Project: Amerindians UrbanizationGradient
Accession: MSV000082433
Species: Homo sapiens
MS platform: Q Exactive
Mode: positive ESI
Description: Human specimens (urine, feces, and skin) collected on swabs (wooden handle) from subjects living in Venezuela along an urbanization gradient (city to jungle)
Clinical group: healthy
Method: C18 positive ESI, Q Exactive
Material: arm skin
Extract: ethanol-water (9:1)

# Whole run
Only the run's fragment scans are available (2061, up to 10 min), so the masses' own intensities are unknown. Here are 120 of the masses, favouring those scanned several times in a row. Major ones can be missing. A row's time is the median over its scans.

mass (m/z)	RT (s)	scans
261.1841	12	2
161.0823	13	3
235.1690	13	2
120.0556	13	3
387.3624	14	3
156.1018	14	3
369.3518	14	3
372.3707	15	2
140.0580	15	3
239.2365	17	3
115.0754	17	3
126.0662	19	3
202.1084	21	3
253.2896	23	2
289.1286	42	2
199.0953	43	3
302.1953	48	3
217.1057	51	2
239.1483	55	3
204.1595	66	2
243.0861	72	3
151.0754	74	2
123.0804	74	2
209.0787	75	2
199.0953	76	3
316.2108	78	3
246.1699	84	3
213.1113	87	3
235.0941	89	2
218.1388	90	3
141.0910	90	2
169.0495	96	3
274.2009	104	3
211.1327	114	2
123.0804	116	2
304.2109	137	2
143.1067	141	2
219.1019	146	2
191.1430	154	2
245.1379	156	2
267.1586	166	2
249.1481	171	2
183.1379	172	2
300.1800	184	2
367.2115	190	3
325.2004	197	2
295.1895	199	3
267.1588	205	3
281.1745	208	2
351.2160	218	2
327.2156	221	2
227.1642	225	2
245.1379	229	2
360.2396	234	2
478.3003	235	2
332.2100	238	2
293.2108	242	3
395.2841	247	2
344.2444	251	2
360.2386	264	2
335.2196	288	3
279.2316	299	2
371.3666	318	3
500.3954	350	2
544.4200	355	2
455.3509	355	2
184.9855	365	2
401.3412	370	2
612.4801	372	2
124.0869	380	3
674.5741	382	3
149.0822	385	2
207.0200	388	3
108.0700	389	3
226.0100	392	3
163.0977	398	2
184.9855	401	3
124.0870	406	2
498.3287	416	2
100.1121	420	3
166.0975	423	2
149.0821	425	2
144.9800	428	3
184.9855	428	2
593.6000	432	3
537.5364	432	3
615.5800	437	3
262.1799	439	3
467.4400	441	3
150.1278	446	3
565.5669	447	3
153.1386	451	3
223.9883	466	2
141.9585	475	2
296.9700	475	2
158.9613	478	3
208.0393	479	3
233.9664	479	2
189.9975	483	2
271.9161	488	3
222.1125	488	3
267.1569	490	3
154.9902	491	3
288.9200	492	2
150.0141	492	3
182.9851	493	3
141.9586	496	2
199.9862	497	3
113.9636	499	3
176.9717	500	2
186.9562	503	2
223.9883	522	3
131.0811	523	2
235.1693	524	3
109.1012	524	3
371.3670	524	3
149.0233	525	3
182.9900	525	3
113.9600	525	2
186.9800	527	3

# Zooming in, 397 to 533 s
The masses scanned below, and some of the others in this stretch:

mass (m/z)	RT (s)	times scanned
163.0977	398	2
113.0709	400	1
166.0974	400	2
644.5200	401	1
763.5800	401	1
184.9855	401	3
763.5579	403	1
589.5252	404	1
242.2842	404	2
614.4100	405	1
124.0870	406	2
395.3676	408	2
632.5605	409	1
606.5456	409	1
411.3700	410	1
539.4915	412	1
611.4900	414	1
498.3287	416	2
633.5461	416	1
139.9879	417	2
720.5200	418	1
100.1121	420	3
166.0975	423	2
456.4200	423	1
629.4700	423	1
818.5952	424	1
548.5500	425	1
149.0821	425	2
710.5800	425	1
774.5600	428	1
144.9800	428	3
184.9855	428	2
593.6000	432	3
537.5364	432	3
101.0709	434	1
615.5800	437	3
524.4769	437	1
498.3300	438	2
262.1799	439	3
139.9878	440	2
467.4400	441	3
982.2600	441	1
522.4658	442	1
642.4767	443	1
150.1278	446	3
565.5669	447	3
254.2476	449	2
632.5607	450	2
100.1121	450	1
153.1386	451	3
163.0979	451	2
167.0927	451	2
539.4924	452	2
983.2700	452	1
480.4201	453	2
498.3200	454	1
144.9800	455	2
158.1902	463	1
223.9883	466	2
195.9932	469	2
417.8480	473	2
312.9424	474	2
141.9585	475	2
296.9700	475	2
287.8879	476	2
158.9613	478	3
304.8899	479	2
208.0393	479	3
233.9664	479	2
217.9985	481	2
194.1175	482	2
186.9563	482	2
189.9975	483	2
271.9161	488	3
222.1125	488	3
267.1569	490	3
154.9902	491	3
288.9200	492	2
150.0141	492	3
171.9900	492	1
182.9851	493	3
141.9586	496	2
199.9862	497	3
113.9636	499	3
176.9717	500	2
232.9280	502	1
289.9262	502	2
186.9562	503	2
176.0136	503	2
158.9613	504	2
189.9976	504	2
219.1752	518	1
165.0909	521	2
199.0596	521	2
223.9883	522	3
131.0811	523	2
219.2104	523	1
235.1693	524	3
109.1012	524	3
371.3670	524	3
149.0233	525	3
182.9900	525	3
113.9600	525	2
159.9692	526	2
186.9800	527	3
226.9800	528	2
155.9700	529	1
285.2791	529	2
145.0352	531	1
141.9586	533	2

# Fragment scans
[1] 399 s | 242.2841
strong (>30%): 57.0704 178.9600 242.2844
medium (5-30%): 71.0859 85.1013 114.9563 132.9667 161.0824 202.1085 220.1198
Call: The ion is C16H36N+.

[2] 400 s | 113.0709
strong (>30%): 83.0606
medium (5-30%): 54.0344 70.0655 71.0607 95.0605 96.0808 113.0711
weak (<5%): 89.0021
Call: Ion C5H9N2O+, likely [M+H]+ of C5H8N2O; structure open.
Fragment ions:
- 113.0711 C5H9N2O+ (precursor)
- 95.0605 C5H7N2+ (H2O lost)
- 83.0606 C4H7N2+ (CH2O lost)
- 71.0607 C3H7N2+ (C2H2O lost)
- 70.0655 C4H8N+ (HNCO lost)
- 54.0344 C3H4N+ (C2H5NO lost)

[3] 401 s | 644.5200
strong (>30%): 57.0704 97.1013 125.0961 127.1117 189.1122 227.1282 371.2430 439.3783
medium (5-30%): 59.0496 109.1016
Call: Ion C35H70N3O7+, likely [M+NH4]+ of C35H66N2O7; structure open. A better scan would help confirm this.
Fragment ions:
- 439.3783 C27H51O4+
- 371.2430 C20H35O6+
- 227.1282 C12H19O4+
- 189.1122 C9H17O4+
- 127.1117 C8H15O+
- 109.1016 C8H13+
- 97.1013 C7H13+
- 59.0496 C3H7O+
- 57.0704 C4H9+

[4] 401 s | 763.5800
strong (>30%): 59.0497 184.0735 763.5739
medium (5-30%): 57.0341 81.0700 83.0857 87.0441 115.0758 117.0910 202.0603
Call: By mass alone: 115.0758 C6H11O2+, 87.0441 C4H7O2+, 83.0857 C6H11+, 81.0700 C6H9+, 59.0497 C3H7O+, 57.0341 C3H5O+. Formula: undetermined. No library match.

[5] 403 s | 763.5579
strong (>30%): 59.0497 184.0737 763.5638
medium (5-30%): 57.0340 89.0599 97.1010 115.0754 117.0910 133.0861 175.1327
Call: By mass alone: 97.1010 C7H13+, 89.0599 C4H9O2+, 59.0497 C3H7O+, 57.0340 C3H5O+. Formula: undetermined. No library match.

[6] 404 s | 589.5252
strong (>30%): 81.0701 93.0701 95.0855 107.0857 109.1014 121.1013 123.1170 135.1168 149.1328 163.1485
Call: By mass alone: 163.1485 C12H19+, 149.1328 C11H17+, 135.1168 C10H15+, 123.1170 C9H15+, 109.1014 C8H13+, 107.0857 C8H11+, 95.0855 C7H11+, 93.0701 C7H9+, 81.0701 C6H9+. Formula: undetermined. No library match.

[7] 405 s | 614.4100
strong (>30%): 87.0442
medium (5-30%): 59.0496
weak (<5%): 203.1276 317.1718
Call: Tentative composition C29H60NO12+.
Fragment ions:
- 87.0442 C4H7O2+
- 59.0496 C3H7O+

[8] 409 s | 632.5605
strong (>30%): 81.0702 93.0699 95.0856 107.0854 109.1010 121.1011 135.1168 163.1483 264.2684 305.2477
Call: Tentative composition C40H74NO4+.
Fragment ions:
- 305.2477 C20H33O2+
- 264.2684 C18H34N+
- 163.1483 C12H19+
- 135.1168 C10H15+
- 109.1010 C8H13+
- 107.0854 C8H11+
- 95.0856 C7H11+
- 93.0699 C7H9+
- 81.0702 C6H9+

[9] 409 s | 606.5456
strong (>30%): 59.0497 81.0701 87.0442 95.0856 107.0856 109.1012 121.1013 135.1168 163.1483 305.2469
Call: Candidate ion formulas, none certain: C38H72NO4+, score 0.89. If right, neutral C38H68O4, [M+NH4]+. Assuming C38H72NO4+: assigned product ions: 305.2469 C20H33O2+, 163.1483 C12H19+, 135.1168 C10H15+, 109.1012 C8H13+, 107.0856 C8H11+, 95.0856 C7H11+, 87.0442 C4H7O2+, 81.0701 C6H9+, 59.0497 C3H7O+. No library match. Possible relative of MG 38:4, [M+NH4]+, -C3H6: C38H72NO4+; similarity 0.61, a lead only.

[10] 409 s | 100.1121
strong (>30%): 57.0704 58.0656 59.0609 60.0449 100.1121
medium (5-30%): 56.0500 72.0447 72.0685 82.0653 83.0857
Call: Ion C6H14N+, likely [M+H]+ of C6H13N; structure open.

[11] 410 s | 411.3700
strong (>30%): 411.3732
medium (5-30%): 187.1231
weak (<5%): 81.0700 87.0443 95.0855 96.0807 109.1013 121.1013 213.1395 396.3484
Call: By mass alone: 96.0807 C6H10N+, 95.0855 C7H11+, 87.0443 C4H7O2+, 81.0700 C6H9+. Candidate ion formulas, none certain: C23H47N4O2+, score 0.48. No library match.

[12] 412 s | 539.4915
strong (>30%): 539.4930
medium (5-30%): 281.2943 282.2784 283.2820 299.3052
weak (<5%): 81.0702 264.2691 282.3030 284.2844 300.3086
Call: By mass alone: 81.0702 C6H9+. Formula: undetermined. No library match.

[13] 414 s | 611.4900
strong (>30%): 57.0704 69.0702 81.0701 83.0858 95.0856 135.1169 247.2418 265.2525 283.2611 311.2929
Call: By mass alone: 135.1169 C10H15+, 95.0856 C7H11+, 83.0858 C6H11+, 81.0701 C6H9+, 69.0702 C5H9+, 57.0704 C4H9+. Formula: undetermined. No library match.

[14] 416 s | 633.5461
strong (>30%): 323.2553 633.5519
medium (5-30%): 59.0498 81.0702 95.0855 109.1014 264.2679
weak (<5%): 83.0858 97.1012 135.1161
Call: By mass alone: 135.1161 C10H15+, 109.1014 C8H13+, 97.1012 C7H13+, 95.0855 C7H11+, 83.0858 C6H11+, 81.0702 C6H9+, 59.0498 C3H7O+. Formula: undetermined. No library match.

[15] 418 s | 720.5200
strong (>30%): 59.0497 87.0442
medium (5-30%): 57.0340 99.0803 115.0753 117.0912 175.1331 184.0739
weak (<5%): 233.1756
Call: Tentative composition C45H70NO6+.
Fragment ions:
- 233.1756 C12H25O4+
- 175.1331 C9H19O3+
- 117.0912 C6H13O2+
- 115.0753 C6H11O2+
- 99.0803 C6H11O+
- 87.0442 C4H7O2+
- 59.0497 C3H7O+
- 57.0340 C3H5O+

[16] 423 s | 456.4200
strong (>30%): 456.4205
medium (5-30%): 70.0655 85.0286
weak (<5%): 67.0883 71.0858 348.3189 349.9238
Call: By mass alone: 85.0286 C4H5O2+, 71.0858 C5H11+, 70.0655 C4H8N+. Commonly read as 70.0655 (proline immonium), though other structures fit. Formula: undetermined. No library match.

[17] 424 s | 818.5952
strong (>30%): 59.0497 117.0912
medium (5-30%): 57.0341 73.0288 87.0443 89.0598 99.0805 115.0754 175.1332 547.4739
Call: By mass alone: 117.0912 C6H13O2+, 99.0805 C6H11O+, 89.0598 C4H9O2+, 87.0443 C4H7O2+, 73.0288 C3H5O2+, 59.0497 C3H7O+, 57.0341 C3H5O+. Formula: undetermined. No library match.

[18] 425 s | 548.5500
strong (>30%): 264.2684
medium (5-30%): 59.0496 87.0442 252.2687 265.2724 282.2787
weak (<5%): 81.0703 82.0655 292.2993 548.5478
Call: By mass alone: 87.0442 C4H7O2+, 59.0496 C3H7O+. Formula: undetermined. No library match.

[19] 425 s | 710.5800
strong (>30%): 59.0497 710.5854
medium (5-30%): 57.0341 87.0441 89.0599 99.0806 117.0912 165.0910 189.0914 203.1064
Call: By mass alone: 117.0912 C6H13O2+, 99.0806 C6H11O+, 89.0599 C4H9O2+, 87.0441 C4H7O2+, 59.0497 C3H7O+, 57.0341 C3H5O+. Formula: undetermined. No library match.

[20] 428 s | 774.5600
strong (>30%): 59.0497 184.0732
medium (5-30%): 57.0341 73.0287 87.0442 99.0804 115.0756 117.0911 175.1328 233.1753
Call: By mass alone: 115.0756 C6H11O2+, 87.0442 C4H7O2+, 73.0287 C3H5O2+, 59.0497 C3H7O+, 57.0341 C3H5O+. Formula: undetermined. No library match.

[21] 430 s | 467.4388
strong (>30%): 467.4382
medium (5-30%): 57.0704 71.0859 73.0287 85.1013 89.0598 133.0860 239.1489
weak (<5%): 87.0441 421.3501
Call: By mass alone: 89.0598 C4H9O2+, 87.0441 C4H7O2+, 85.1013 C6H13+, 73.0287 C3H5O2+, 71.0859 C5H11+, 57.0704 C4H9+. Commonly read as 89.0598 (polyethylene glycol unit), though other structures fit. Formula: undetermined. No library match.

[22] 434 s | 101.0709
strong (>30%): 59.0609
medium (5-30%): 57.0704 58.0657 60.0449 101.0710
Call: Ion C4H9N2O+, likely [M+H]+ of C4H8N2O; structure open. Likely class: Carboxylic acids and derivatives.
Fragment ions:
- 101.0710 C4H9N2O+ (precursor)
- 60.0449 C2H6NO+ (C2H3N lost)
- 59.0609 C2H7N2+ (C2H2O lost)
- 58.0657 C3H8N+ (HNCO lost)
Possible structures for C4H8N2O [M+H]+ (probability):
- N-(1-aminoethylidene)acetamide, CC(=O)N=C(C)N, p=0.20
- N-(methyliminomethyl)acetamide, CN=CNC(C)=O, p=0.05
- not listed, p=0.75

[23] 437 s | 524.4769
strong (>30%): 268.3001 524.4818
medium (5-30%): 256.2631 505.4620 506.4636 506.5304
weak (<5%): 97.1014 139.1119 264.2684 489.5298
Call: By mass alone: 139.1119 C9H15O+, 97.1014 C7H13+. Candidate ion formulas, none certain: C31H62N3O3+, score 0.15. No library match.

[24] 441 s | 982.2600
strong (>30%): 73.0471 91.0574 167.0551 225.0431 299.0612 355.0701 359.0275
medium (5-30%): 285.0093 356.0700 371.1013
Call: Reads as siloxane background ion.

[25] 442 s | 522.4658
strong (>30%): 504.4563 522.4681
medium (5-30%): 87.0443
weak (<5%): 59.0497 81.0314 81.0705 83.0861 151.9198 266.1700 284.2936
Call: Losses from the precursor: H2O to 504.4563. By mass alone: 87.0443 C4H7O2+. Formula: undetermined. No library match.

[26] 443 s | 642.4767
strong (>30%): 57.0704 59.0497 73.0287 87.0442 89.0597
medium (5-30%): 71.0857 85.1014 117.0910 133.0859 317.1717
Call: Ion C32H68NO11+, likely [M+NH4]+ of C32H64O11; structure open. A better scan would help confirm this.
Fragment ions:
- 117.0910 C6H13O2+
- 89.0597 C4H9O2+
- 87.0442 C4H7O2+
- 85.1014 C6H13+
- 73.0287 C3H5O2+
- 71.0857 C5H11+
- 59.0497 C3H7O+
- 57.0704 C4H9+
Possible structures for C32H64O11 [M+NH4]+ (probability):
- CCCCCCCCCCCCCOCCOCCOCCOCCOCCOCCOCCOCCOCCOC=O (in silico), p=0.12
- CCCCCCCCCCCCCOCCOCCOCCOCCOCCOCCOCCOCCOCCC(=O)O, p=0.04
- not listed, p=0.84

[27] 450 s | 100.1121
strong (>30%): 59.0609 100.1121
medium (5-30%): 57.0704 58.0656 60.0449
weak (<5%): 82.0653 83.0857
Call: Ion C6H14N+, likely [M+H]+ of C6H13N; structure open. Much of the strong signal is not assigned to this ion.

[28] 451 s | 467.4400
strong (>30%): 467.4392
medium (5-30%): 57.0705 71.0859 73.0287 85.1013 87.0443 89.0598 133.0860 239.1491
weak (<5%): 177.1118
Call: By mass alone: 89.0598 C4H9O2+, 87.0443 C4H7O2+, 85.1013 C6H13+, 73.0287 C3H5O2+, 71.0859 C5H11+, 57.0705 C4H9+. Commonly read as 89.0598 (polyethylene glycol unit), though other structures fit. Formula: undetermined. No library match.

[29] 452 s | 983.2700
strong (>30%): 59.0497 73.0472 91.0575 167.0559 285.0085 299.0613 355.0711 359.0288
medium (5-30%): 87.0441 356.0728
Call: Reads as siloxane background ion.

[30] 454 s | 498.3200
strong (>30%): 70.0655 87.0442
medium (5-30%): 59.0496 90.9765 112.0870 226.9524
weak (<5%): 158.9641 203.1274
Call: By mass alone: 112.0870 C5H10N3+, 87.0442 C4H7O2+, 70.0655 C4H8N+, 59.0496 C3H7O+. Commonly read as 70.0655 (proline immonium), though other structures fit. Formula: undetermined. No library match.

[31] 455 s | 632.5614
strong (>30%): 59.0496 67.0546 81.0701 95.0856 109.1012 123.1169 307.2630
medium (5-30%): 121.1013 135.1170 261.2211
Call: Ion C40H74NO4+, likely [M+NH4]+ of C40H70O4; structure open.
Fragment ions:
- 307.2630 C20H35O2+
- 261.2211 C18H29O+
- 135.1170 C10H15+
- 123.1169 C9H15+
- 109.1012 C8H13+
- 95.0856 C7H11+
- 81.0701 C6H9+
- 67.0546 C5H7+
- 59.0496 C3H7O+
Possible structures for C40H70O4 [M+NH4]+ (probability):
- 3-octadeca-9,12-dienoyloxybutyl octadeca-9,12-dienoate, CCCCCC=CCC=CCCCCCCCC(=O)OCCC(C)OC(=O)CCCCCCCC=CCC=CCCCCC, p=0.04
- CCCCCC=CCC=CCCCCCCCC(=O)OCC(CC)OC(=O)CCCCCCCC=CCC=CCCCCC, p=0.04
- CCCCCC=CCC=CCCCCCCCC(=O)OC(C)C(C)OC(=O)CCCCCCCC=CCC=CCCCCC, p=0.03
- not listed, p=0.89

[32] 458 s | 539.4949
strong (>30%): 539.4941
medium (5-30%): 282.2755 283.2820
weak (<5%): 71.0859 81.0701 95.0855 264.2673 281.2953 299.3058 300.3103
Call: By mass alone: 95.0855 C7H11+, 81.0701 C6H9+, 71.0859 C5H11+. Formula: undetermined. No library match.

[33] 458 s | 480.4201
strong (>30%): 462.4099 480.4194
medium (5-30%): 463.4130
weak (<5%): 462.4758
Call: Tentative composition C33H54NO+.
Fragment ions:
- 480.4194 C33H54NO+ (precursor)
- 462.4099 C33H52N+ (H2O lost)

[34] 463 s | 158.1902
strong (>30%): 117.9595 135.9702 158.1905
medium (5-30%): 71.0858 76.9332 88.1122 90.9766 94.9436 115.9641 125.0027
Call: Tentative composition C10H24N+.

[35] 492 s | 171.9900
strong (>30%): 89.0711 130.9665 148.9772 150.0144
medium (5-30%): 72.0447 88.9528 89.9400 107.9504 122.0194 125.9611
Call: Reads as iron adduct ion (FeC2H9N2O2Na+).

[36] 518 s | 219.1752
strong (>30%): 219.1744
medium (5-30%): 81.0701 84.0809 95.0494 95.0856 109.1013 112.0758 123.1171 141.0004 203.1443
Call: By mass alone: 123.1171 C9H15+, 109.1013 C8H13+, 95.0856 C7H11+, 95.0494 C6H7O+, 81.0701 C6H9+. Formula: undetermined. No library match.

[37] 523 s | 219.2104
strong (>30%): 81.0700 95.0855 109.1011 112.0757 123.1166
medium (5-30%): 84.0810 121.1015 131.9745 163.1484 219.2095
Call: Losses from the precursor: C4H8 to 163.1484. By mass alone: 163.1484 C12H19+, 123.1166 C9H15+, 109.1011 C8H13+, 95.0855 C7H11+, 81.0700 C6H9+. Formula: undetermined. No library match.

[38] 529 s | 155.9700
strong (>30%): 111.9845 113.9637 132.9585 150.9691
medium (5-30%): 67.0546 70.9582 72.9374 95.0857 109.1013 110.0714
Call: Reads as inorganic or metal-containing ion.

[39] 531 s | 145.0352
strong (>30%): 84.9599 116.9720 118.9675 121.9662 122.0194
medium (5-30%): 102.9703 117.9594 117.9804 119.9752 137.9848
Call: Formula: undetermined. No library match.

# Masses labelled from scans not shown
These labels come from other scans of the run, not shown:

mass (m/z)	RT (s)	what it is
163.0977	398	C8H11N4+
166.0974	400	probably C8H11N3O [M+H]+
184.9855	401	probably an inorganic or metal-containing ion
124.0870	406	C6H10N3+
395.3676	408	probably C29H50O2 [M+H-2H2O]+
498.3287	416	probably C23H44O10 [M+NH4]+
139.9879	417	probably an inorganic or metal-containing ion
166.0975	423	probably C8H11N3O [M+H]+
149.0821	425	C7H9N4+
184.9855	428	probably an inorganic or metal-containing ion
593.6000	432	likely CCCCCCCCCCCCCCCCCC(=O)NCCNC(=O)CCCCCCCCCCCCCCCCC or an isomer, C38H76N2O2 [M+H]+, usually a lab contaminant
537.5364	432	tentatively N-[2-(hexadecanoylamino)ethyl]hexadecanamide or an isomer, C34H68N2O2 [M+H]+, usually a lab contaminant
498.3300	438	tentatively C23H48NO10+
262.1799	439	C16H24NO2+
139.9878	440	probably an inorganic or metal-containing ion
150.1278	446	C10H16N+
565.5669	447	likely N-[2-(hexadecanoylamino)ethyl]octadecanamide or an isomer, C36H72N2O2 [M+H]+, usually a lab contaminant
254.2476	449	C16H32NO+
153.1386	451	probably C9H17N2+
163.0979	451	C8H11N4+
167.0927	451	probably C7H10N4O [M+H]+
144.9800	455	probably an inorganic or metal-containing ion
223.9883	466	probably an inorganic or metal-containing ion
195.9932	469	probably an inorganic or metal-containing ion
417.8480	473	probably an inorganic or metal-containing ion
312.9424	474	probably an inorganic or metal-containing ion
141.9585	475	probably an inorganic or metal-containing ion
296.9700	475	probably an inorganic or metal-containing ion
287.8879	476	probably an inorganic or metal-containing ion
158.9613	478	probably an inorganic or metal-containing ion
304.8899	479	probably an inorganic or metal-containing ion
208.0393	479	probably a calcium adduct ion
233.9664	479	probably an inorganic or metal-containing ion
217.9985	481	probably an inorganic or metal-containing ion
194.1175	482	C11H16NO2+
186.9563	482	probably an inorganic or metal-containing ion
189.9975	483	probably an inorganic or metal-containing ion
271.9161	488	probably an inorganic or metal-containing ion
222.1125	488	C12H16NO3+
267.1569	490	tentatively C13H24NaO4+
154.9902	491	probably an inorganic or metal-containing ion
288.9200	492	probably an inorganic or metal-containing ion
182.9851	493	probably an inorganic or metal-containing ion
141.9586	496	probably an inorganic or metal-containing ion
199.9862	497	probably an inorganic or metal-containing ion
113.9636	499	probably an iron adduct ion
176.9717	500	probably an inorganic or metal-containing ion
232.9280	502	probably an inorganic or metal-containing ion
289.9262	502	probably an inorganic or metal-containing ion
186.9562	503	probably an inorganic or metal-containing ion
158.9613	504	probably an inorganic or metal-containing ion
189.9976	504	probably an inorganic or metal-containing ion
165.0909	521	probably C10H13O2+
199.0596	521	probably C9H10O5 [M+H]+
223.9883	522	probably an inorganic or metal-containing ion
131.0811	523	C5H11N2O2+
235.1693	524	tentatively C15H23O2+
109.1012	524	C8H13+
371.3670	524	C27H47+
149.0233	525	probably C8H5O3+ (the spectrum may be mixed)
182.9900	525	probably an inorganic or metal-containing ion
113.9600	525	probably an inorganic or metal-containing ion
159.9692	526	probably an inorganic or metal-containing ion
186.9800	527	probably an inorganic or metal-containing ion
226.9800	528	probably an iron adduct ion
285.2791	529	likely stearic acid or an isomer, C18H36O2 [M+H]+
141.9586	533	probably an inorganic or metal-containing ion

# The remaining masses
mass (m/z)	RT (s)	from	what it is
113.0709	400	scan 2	probably C5H8N2O [M+H]+
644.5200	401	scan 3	probably C35H66N2O7 [M+NH4]+
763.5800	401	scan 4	unlabelled
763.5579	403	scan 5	unlabelled
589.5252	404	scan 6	unlabelled
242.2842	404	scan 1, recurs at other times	probably C16H36N+ (perhaps background, or a peak's tail)
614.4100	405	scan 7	tentatively C29H60NO12+
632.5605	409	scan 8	tentatively C40H74NO4+
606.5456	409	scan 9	unlabelled
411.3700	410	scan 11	unlabelled
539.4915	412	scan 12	unlabelled
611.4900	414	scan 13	unlabelled
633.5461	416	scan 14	unlabelled
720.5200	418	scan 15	tentatively C45H70NO6+
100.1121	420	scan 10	probably C6H13N [M+H]+
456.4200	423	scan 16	unlabelled
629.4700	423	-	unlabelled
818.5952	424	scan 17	unlabelled
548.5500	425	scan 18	unlabelled
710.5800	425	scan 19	unlabelled
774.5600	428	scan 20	unlabelled
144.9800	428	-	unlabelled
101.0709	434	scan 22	probably C4H8N2O [M+H]+
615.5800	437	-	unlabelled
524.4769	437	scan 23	unlabelled
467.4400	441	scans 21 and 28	unlabelled
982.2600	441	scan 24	probably a siloxane background ion
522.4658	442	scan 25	unlabelled
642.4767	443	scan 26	probably C32H64O11 [M+NH4]+
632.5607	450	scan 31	probably C40H70O4 [M+NH4]+
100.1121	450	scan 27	probably C6H13N [M+H]+ (the spectrum may be mixed)
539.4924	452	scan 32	unlabelled
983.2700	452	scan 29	probably a siloxane background ion
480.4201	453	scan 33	tentatively C33H54NO+
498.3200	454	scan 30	unlabelled
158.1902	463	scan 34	tentatively C10H24N+
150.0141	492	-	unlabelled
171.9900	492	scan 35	probably an iron adduct ion
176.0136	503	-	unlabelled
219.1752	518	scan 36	unlabelled
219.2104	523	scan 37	unlabelled
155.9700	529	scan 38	probably an inorganic or metal-containing ion
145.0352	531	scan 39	unlabelled